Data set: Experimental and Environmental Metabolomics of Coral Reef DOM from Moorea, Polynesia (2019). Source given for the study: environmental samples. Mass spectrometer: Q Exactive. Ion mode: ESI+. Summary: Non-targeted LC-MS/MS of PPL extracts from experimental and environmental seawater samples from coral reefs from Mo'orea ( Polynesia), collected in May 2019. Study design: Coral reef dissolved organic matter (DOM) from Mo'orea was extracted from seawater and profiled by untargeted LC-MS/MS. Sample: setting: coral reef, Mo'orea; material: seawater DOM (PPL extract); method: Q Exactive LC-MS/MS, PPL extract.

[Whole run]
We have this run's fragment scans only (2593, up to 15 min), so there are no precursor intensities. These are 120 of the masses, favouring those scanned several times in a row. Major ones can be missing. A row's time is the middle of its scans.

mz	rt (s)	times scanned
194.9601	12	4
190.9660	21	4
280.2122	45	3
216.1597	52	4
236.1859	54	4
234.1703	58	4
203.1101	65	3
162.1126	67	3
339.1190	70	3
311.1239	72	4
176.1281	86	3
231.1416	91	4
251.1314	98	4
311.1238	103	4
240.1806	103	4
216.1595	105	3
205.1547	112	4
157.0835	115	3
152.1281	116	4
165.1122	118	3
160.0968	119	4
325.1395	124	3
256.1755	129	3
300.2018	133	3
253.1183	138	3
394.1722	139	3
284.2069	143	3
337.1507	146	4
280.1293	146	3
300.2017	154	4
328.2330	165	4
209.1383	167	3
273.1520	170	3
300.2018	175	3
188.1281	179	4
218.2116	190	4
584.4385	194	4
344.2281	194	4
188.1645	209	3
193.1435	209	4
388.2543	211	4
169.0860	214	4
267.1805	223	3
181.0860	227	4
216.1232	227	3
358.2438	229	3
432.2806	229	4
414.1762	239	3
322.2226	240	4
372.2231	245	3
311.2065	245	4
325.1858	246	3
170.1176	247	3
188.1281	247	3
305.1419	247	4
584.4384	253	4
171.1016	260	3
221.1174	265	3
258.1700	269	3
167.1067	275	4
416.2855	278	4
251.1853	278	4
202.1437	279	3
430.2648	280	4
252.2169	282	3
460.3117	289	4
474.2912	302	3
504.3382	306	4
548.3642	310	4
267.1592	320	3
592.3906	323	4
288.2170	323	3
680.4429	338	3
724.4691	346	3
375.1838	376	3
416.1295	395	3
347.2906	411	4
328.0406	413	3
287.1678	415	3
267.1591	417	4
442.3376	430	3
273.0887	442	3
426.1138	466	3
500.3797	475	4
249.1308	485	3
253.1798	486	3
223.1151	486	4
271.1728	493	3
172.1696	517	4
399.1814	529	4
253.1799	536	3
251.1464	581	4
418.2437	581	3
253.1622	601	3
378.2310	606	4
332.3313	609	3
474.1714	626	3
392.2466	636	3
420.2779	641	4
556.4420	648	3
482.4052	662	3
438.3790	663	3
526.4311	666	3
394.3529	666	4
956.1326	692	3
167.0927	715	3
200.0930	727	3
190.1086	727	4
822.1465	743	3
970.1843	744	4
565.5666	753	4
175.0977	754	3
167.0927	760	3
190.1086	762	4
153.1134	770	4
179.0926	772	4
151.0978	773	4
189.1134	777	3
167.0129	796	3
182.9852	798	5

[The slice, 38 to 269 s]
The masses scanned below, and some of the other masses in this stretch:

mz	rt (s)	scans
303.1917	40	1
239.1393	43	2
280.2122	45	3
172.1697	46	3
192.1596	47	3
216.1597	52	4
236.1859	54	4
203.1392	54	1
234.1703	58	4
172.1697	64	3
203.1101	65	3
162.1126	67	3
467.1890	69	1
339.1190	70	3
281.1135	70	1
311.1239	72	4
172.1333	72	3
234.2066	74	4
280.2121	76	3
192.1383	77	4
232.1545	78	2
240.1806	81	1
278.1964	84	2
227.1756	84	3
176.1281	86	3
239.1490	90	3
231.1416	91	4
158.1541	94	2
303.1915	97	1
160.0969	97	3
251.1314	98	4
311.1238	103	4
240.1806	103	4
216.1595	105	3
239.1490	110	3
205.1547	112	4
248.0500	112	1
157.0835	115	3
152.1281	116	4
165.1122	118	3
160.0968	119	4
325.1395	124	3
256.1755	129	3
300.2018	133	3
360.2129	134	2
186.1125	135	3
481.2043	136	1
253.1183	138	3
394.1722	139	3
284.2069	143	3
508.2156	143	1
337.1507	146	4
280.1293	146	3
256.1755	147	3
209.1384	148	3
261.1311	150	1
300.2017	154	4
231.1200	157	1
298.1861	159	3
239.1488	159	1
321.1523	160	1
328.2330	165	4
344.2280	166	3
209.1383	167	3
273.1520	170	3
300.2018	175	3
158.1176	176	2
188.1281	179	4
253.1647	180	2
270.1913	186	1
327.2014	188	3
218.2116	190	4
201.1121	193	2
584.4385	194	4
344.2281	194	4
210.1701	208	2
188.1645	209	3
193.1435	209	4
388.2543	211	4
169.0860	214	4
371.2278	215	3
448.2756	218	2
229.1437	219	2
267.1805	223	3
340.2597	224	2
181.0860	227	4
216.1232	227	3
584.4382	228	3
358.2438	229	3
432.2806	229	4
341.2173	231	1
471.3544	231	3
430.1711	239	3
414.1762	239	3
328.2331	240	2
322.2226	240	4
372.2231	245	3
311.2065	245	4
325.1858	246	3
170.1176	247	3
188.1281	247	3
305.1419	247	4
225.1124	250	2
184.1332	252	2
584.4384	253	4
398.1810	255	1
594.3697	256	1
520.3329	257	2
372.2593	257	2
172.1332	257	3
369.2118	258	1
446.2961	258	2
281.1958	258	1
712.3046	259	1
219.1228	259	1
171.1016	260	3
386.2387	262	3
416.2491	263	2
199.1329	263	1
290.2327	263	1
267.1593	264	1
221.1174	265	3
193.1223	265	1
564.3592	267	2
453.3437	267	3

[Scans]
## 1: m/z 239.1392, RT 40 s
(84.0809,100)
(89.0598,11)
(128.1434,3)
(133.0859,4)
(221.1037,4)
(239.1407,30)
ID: Ion C12H19N2O3+, likely [M+H]+ of C12H18N2O3; structure open.

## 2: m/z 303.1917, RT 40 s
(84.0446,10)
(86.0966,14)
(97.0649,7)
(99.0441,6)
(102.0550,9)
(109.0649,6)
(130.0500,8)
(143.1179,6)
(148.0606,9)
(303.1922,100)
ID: The ion is C14H27N2O5+. Class: Carboxylic acids and derivatives.

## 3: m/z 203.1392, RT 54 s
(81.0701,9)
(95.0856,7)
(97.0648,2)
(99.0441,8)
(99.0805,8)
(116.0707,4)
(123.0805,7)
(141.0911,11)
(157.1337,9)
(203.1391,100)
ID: The ion is C9H19N2O3+.

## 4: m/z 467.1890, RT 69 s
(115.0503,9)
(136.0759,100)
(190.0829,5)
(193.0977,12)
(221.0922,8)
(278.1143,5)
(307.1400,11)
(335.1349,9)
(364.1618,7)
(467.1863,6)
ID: Ion C19H27N6O8+, likely [M+H]+ of C19H26N6O8; structure open. Class: Polypeptides.

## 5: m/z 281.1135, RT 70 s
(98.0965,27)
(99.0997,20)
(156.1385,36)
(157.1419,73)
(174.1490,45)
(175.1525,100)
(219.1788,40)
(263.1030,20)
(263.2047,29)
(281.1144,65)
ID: Mass differences fit H2O to 263.1030. The ion is C13H17N2O5+. This scan alone may not settle the call.

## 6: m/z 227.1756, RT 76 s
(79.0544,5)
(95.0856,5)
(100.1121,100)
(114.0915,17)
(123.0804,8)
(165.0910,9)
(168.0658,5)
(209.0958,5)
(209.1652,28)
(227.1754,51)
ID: The ion is C12H23N2O2+.

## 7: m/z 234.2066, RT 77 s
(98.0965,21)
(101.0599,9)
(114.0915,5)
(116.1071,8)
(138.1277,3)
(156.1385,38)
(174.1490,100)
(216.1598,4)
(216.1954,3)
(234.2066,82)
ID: The ion is C12H28NO3+. Class: Organooxygen compounds.

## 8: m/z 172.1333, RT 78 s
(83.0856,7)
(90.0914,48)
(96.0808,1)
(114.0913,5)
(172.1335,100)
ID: The ion is C9H18NO2+.

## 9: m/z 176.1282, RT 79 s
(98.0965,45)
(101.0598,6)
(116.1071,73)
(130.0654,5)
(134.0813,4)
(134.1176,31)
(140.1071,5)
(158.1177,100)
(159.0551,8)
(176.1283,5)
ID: Ion C8H18NO3+, likely [M+H]+ of C8H17NO3; structure open.
Chance of each structure for C8H17NO3 [M+H]+: 12% N,N-bis(2-hydroxypropyl)acetamide, CC(=O)N(CC(C)O)CC(C)O | 88% not listed

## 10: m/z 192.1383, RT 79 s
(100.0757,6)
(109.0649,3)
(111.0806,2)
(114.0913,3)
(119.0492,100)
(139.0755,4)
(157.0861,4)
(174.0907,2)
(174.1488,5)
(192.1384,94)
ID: The ion is C12H18NO+. Class: Benzene and substituted derivatives.

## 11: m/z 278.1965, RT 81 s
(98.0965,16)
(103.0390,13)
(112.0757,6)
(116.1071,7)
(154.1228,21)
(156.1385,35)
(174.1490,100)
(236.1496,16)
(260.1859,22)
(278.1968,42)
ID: Ion C13H28NO5+, likely [M+H]+ of C13H27NO5; structure open. Class: Carboxylic acids and derivatives.

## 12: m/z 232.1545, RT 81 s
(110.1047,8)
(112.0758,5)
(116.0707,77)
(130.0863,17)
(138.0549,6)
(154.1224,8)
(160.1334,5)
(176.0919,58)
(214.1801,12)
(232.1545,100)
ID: The ion is C11H22NO4+. Class: Carboxylic acids and derivatives.

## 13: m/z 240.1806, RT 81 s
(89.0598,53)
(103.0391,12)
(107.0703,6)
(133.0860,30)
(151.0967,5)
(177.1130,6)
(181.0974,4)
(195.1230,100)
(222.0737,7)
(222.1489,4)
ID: Ion C10H26NO5+, likely [M+NH4]+ of C10H22O5; structure open. Class: Organooxygen compounds.
Chance of each structure for C10H22O5 [M+NH4]+: 43% 3,6,9,12-Tetraoxatetradecan-1-ol, CCOCCOCCOCCOCCO | 57% not listed

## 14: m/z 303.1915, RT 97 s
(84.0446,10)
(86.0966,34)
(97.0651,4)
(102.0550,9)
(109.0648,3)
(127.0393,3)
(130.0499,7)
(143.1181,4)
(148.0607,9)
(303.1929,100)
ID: The ion is C14H27N2O5+.

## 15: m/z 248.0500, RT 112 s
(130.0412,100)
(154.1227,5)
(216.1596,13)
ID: [M+H]+ of C8H10FN3O3S; a weak lead is Emtricitabine, Nc1nc(=O)n(C2CSC(CO)O2)cc1F or something close to it.
Chance of each structure for C8H10FN3O3S [M+H]+: 49% Emtricitabine, Nc1nc(=O)n(C2CSC(CO)O2)cc1F | 4% Nc1nc(=O)n(C2COC(CO)S2)cc1F | 47% not listed

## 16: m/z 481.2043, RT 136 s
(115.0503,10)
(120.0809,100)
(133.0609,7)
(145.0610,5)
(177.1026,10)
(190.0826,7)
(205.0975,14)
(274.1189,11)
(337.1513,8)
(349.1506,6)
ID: Ion C20H29N6O8+, likely [M+H]+ of C20H28N6O8; structure open.

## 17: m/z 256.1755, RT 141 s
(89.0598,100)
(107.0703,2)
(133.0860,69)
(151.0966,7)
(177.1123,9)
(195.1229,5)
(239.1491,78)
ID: C10H22O6, seen as [M+NH4]+; assigned to pentaethylene glycol, OCCOCCOCCOCCOCCO.
Chance of each structure for C10H22O6 [M+NH4]+: 91% pentaethylene glycol, OCCOCCOCCOCCOCCO | 9% not listed

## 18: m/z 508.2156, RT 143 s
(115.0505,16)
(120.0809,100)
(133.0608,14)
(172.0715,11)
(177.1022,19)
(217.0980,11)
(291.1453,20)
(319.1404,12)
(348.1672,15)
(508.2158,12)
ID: Ion C21H30N7O8+, likely [M+H]+ of C21H29N7O8; structure open.
Chance of each structure for C21H29N7O8 [M+H]+: 7% NCC(=O)NCC(=O)NCC(=O)NC(Cc1ccccc1)C(=O)NCC(=O)NCC(=O)NCC(=O)O (in silico) | 3% NCC(=O)NCC(=O)NC(Cc1ccccc1)C(=O)NCC(=O)NCC(=O)NCC(=O)NCC(=O)O (in silico) | 90% not listed

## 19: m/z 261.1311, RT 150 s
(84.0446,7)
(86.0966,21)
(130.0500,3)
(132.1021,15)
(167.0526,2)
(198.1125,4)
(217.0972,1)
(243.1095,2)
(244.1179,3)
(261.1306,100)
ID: Elutes with scan 17, and the two masses fit one molecule, C10H22O6, as [M+NH4]+ there and [M+Na]+ here. Without that clue: By mass alone: 132.1021 C6H14NO2+, 86.0966 C5H12N+, 84.0446 C4H6NO+. Commonly read as 86.0966 (leucine or isoleucine immonium), 84.0446 (glutamate or glutamine fragment), though other structures fit.

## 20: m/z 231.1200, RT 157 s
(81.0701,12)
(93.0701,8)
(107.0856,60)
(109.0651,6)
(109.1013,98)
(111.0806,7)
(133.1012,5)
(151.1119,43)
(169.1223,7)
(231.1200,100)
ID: Ion C9H20NaO5+, likely [M+Na]+ of C9H20O5; structure open. This ion alone may not settle the call.

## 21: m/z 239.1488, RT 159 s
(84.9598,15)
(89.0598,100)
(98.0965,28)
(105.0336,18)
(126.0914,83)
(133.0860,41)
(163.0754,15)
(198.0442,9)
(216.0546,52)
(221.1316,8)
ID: [M+H]+ of C10H22O6; probably pentaethylene glycol, OCCOCCOCCOCCOCCO or a near isomer.

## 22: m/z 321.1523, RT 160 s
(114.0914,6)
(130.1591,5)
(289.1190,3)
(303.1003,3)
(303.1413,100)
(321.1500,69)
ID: Mass differences fit H2O to 303.1413. By mass alone: 130.1591 C8H20N+, 114.0914 C6H12NO+. Tentative formulas, best first: C18H25O3S+, score 0.34.

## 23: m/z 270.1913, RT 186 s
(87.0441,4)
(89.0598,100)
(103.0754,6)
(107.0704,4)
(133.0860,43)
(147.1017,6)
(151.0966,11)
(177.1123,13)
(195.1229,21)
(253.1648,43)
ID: Ion C11H28NO6+, likely [M+NH4]+ of C11H24O6; structure open. Class: Organooxygen compounds.
Chance of each structure for C11H24O6 [M+NH4]+: 10% CC(CO)OCCOCCOCCOCCO (in silico) | 10% CC(O)COCCOCCOCCOCCO | 7% 2,5,8,11,14-Pentaoxahexadecan-16-ol, COCCOCCOCCOCCOCCO | 73% not listed

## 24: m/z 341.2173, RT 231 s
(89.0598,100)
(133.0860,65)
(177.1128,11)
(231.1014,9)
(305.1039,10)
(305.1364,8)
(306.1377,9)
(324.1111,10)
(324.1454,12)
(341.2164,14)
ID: Best ion formula, uncertain: C15H33O8+.

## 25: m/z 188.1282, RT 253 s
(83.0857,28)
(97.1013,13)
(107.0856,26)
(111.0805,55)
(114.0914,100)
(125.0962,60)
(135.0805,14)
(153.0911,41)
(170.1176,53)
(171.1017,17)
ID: The ion is C9H18NO3+.

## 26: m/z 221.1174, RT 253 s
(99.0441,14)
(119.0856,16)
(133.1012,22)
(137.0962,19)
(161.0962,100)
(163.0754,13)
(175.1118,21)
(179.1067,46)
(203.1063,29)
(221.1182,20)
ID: The ion is C13H17O3+.

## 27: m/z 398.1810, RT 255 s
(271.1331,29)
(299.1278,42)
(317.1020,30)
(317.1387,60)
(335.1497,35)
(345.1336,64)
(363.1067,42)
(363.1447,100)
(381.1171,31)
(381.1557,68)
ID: Ion C19H28NO8+, likely [M+NH4]+ of C19H24O8; structure open.

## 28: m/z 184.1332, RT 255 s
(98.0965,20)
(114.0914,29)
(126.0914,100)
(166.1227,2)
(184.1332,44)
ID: The ion is C10H18NO2+.

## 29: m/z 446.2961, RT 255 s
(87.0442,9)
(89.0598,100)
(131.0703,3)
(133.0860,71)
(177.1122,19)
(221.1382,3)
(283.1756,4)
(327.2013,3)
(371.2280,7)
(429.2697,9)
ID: Ion C19H44NO10+, likely [M+NH4]+ of C19H40O10; structure open. Class: Organooxygen compounds.
Chance of each structure for C19H40O10 [M+NH4]+: 27% CC(O)COCCOCCOCCOCCOCCOCCOCCOCCO | 9% CC(CO)OCCOCCOCCOCCOCCOCCOCCOCCO (in silico) | 7% nonaethylene glycol monomethyl ether, COCCOCCOCCOCCOCCOCCOCCOCCOCCO | 4% OCCCOCCOCCOCCOCCOCCOCCOCCOCCO (in silico) | 53% not listed

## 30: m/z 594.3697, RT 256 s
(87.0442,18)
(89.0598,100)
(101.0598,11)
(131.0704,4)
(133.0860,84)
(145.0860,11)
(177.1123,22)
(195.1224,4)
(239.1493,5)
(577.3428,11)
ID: Level 3: related to the [M+NH4]+ ion of dodecaethylene glycol, OCCOCCOCCOCCOCCOCCOCCOCCOCCOCCOCCOCCO, with +CH2O (+30.0106 Da). Formula C25H52O14, [M+NH4]+. The formula is firmer than the structure.

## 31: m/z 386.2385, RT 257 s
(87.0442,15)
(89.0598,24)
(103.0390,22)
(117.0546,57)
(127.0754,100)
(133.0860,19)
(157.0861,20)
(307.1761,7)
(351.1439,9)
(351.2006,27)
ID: Ion C16H36NO9+, likely [M+NH4]+ of C16H32O9; structure open.

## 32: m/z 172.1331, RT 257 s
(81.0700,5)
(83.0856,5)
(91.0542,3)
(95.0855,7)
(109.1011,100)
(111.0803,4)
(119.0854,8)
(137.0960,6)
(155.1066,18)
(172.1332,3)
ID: Ion C9H18NO2+, likely [M+NH4]+ of C9H14O2; structure open.

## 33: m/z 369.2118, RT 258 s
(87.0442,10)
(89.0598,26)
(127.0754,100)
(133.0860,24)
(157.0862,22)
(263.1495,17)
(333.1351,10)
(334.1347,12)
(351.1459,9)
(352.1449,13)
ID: Appears at about the same time as scan 31, and the two masses fit one molecule, C16H32O9, as [M+NH4]+ there and [M+H]+ here. That would make the ion C16H33O9+.

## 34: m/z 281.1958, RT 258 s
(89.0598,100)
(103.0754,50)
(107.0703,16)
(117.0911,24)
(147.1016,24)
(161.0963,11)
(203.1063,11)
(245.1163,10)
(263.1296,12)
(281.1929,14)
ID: Ion C13H29O6+, likely [M+H]+ of C13H28O6; structure open. Class: Organooxygen compounds.

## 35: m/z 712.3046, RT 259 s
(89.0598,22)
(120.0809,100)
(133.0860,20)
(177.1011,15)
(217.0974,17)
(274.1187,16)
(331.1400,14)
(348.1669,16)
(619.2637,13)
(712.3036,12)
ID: Ion C32H42N9O10+, likely [M+H]+ of C32H41N9O10; structure open.

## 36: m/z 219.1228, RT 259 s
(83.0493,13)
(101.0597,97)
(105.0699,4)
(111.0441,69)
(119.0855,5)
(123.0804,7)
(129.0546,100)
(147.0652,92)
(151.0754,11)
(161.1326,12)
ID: Ion C10H19O5+, likely [M+H]+ of C10H18O5; structure open.

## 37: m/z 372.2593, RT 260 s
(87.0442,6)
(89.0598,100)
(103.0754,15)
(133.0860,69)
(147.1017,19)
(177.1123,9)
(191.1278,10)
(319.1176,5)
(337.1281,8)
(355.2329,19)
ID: Ion C16H38NO8+, likely [M+NH4]+ of C16H34O8; structure open. Class: Organooxygen compounds.

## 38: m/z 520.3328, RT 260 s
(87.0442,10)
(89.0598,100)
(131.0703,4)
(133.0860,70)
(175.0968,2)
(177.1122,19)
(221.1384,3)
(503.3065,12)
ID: [M+NH4]+ of undecaethylene glycol (C22H46O12); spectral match. OCCOCCOCCOCCOCCOCCOCCOCCOCCOCCOCCO

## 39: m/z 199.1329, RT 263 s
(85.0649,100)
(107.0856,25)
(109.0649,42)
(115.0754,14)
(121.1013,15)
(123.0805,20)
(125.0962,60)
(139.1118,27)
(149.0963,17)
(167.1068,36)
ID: Ion C11H19O3+, likely [M+H]+ of C11H18O3; structure open.

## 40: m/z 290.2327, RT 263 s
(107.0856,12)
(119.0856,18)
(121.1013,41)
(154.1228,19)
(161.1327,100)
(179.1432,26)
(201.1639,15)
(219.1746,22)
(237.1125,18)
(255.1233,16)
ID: Ion C15H32NO4+, likely [M+NH4]+ of C15H28O4; structure open.

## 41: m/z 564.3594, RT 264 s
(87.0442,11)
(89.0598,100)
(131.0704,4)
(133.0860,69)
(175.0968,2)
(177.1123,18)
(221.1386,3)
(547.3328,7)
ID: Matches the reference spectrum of dodecaethylene glycol. Formula C24H50O13, ion [M+NH4]+, structure OCCOCCOCCOCCOCCOCCOCCOCCOCCOCCOCCOCCO. Class: Organooxygen compounds.

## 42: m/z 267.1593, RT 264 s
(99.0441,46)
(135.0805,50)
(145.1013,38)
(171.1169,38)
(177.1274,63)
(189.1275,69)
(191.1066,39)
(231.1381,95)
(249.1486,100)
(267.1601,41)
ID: The ion is C15H23O4+.
Chance of each structure: 5% Dihydroartemisinin, CC1CCC2C(C)C(O)OC3OC4(C)CCC1C32OO4 as [M+H-H2O]+ | 5% CC1=COC2OC3(C)CCC4C(C)CCC1C24OO3 as [M+H]+ | 90% not listed

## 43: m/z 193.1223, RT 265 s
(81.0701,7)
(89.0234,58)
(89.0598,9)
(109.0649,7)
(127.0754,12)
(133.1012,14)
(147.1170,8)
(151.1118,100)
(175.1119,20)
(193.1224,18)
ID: The ion is C12H17O2+.

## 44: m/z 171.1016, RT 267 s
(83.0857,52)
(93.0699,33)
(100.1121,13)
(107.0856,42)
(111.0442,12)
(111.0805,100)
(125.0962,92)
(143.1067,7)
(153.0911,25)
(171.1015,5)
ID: Ion C9H15O3+, likely [M+H]+ of C9H14O3; structure open. Class: Lactones.

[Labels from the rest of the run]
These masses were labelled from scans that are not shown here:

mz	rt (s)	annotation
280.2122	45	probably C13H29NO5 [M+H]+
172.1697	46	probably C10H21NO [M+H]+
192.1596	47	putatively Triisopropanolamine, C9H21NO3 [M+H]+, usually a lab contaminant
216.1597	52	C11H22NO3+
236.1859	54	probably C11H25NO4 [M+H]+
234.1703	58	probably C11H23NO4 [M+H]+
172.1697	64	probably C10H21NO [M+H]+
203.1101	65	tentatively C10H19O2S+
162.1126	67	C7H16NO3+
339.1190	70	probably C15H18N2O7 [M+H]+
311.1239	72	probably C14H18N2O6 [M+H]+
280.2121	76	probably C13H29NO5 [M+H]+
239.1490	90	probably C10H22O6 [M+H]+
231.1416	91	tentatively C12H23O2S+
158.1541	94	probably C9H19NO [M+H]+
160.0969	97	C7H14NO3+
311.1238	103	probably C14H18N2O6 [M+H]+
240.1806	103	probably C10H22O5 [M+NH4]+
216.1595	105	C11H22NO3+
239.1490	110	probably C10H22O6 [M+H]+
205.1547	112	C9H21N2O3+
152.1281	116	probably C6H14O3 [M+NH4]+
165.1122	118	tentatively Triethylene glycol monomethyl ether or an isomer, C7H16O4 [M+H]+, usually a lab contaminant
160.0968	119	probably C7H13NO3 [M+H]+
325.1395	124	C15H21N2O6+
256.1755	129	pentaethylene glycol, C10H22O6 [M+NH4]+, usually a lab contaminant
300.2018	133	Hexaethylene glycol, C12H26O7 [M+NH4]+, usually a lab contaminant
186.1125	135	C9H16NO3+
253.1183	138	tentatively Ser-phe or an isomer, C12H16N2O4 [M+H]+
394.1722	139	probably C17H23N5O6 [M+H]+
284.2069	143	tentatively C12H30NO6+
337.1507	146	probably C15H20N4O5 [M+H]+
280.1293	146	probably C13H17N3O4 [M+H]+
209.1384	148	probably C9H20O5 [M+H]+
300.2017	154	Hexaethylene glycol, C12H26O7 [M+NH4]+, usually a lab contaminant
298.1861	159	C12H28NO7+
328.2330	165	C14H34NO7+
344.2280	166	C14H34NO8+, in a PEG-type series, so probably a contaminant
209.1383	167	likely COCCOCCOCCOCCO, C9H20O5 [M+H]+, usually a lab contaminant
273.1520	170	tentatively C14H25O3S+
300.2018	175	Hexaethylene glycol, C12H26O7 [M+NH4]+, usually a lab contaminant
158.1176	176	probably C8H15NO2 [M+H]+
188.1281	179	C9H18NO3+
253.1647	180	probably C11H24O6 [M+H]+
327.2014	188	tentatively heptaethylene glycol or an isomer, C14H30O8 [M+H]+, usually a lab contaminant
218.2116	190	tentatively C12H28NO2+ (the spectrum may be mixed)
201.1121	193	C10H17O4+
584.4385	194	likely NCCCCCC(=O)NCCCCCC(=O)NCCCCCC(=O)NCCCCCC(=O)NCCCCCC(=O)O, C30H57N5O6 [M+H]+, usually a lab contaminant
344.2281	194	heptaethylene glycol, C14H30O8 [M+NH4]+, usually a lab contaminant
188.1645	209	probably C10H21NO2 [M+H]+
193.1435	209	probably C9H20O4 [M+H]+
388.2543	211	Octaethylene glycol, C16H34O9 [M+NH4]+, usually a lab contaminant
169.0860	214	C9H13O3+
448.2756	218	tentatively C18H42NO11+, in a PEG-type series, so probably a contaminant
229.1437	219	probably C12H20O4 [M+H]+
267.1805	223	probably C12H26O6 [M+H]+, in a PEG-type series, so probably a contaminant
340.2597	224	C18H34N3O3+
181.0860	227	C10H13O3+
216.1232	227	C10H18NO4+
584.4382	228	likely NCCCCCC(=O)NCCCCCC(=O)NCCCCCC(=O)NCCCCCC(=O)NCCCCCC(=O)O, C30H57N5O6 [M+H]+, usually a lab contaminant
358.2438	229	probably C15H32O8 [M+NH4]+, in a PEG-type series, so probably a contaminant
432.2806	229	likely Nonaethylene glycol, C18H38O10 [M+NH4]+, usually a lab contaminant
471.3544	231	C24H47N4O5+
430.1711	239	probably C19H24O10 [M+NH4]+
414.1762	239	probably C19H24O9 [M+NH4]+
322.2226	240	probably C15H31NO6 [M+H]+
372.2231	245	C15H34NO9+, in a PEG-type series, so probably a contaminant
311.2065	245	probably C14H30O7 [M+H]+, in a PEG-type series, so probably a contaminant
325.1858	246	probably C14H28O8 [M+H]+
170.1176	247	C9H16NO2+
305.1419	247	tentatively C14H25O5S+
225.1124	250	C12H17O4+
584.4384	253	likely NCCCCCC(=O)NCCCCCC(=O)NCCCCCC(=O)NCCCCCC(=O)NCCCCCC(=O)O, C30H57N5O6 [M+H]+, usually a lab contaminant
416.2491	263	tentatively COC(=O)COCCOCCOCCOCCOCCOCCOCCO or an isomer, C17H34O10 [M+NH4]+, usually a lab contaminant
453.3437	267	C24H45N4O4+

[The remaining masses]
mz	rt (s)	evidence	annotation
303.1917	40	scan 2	C14H27N2O5+
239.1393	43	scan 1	probably C12H18N2O3 [M+H]+
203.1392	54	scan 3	C9H19N2O3+
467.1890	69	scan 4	probably C19H26N6O8 [M+H]+
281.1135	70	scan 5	probably C13H17N2O5+
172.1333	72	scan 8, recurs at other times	C9H18NO2+ (perhaps background, or a peak's tail)
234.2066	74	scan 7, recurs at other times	C12H28NO3+ (perhaps background, or a peak's tail)
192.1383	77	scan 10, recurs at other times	C12H18NO+ (perhaps background, or a peak's tail)
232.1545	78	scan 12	C11H22NO4+
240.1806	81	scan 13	probably C10H22O5 [M+NH4]+
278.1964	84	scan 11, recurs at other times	probably C13H27NO5 [M+H]+ (perhaps background, or a peak's tail)
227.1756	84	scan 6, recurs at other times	C12H23N2O2+ (perhaps background, or a peak's tail)
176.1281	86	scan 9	probably C8H17NO3 [M+H]+
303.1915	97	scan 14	C14H27N2O5+
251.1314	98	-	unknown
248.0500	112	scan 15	tentatively Emtricitabine or an isomer, C8H10FN3O3S [M+H]+
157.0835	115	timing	probably [M+Na]+ of the molecule that gives 152.1281 (C6H14O3)
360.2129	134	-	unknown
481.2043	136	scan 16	probably C20H28N6O8 [M+H]+
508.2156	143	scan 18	probably C21H29N7O8 [M+H]+
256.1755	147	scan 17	pentaethylene glycol, C10H22O6 [M+NH4]+, usually a lab contaminant
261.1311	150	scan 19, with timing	probably [M+Na]+ of the molecule that gives 256.1755 (pentaethylene glycol), usually a lab contaminant
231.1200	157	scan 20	probably C9H20O5 [M+Na]+
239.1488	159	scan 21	likely pentaethylene glycol or an isomer, C10H22O6 [M+H]+, usually a lab contaminant
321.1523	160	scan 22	unknown
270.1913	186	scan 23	probably C11H24O6 [M+NH4]+, in a PEG-type series, so probably a contaminant
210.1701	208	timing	probably [M+NH4]+ of the molecule that gives 193.1435 (C9H20O4)
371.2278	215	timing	probably [M+H]+ of the molecule that gives 388.2543 (Octaethylene glycol), usually a lab contaminant
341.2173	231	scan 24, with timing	probably [M+H]+ of the molecule that gives 358.2438 (C15H32O8), in a PEG-type series, so probably a contaminant
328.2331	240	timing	probably [M+NH4]+ of the molecule that gives 311.2065 (C14H30O7), in a PEG-type series, so probably a contaminant
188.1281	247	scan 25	C9H18NO3+
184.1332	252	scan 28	C10H18NO2+
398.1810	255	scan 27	probably C19H24O8 [M+NH4]+
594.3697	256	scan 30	probably C25H52O14 [M+NH4]+, in a PEG-type series, so probably a contaminant
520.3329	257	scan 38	putatively undecaethylene glycol, C22H46O12 [M+NH4]+, usually a lab contaminant
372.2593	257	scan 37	probably C16H34O8 [M+NH4]+, in a PEG-type series, so probably a contaminant
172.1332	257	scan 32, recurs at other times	probably C9H14O2 [M+NH4]+ (perhaps background, or a peak's tail)
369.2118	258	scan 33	probably C16H32O9 [M+H]+
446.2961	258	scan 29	probably C19H40O10 [M+NH4]+, in a PEG-type series, so probably a contaminant
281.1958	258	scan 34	probably C13H28O6 [M+H]+
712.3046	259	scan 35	probably C32H41N9O10 [M+H]+
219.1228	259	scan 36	probably C10H18O5 [M+H]+
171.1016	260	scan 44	probably C9H14O3 [M+H]+
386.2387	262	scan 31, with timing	probably [M+NH4]+ of the molecule that gives 369.2118 (C16H32O9)
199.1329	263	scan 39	probably C11H18O3 [M+H]+
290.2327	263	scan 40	probably C15H28O4 [M+NH4]+
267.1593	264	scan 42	C15H23O4+
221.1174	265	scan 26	C13H17O3+
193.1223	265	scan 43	C12H17O2+
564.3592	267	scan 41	putatively dodecaethylene glycol, C24H50O13 [M+NH4]+, usually a lab contaminant

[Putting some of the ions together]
- At 116 s, 2 masses probably come from one molecule, C6H14O3: 152.1281 [M+NH4]+ and 157.0835 [M+Na]+.
- At 147 s, 2 masses probably come from one molecule, pentaethylene glycol (C10H22O6), usually a lab contaminant: 256.1755 [M+NH4]+ and 261.1311 [M+Na]+.
- At 209 s, 2 masses probably come from one molecule, C9H20O4: 193.1435 [M+H]+ and 210.1701 [M+NH4]+.
- At 211 s, 2 masses probably come from one molecule, Octaethylene glycol (C16H34O9), usually a lab contaminant: 388.2543 [M+NH4]+ and 371.2278 [M+H]+.
- At 229 s, 2 masses probably come from one molecule, C15H32O8, in a PEG-type series, so probably a contaminant: 358.2438 [M+NH4]+ and 341.2173 [M+H]+.
- At 245 s, 2 masses probably come from one molecule, C14H30O7, in a PEG-type series, so probably a contaminant: 311.2065 [M+H]+ and 328.2331 [M+NH4]+.
- At 258 s, 2 masses probably come from one molecule, C16H32O9: 369.2118 [M+H]+ and 386.2387 [M+NH4]+.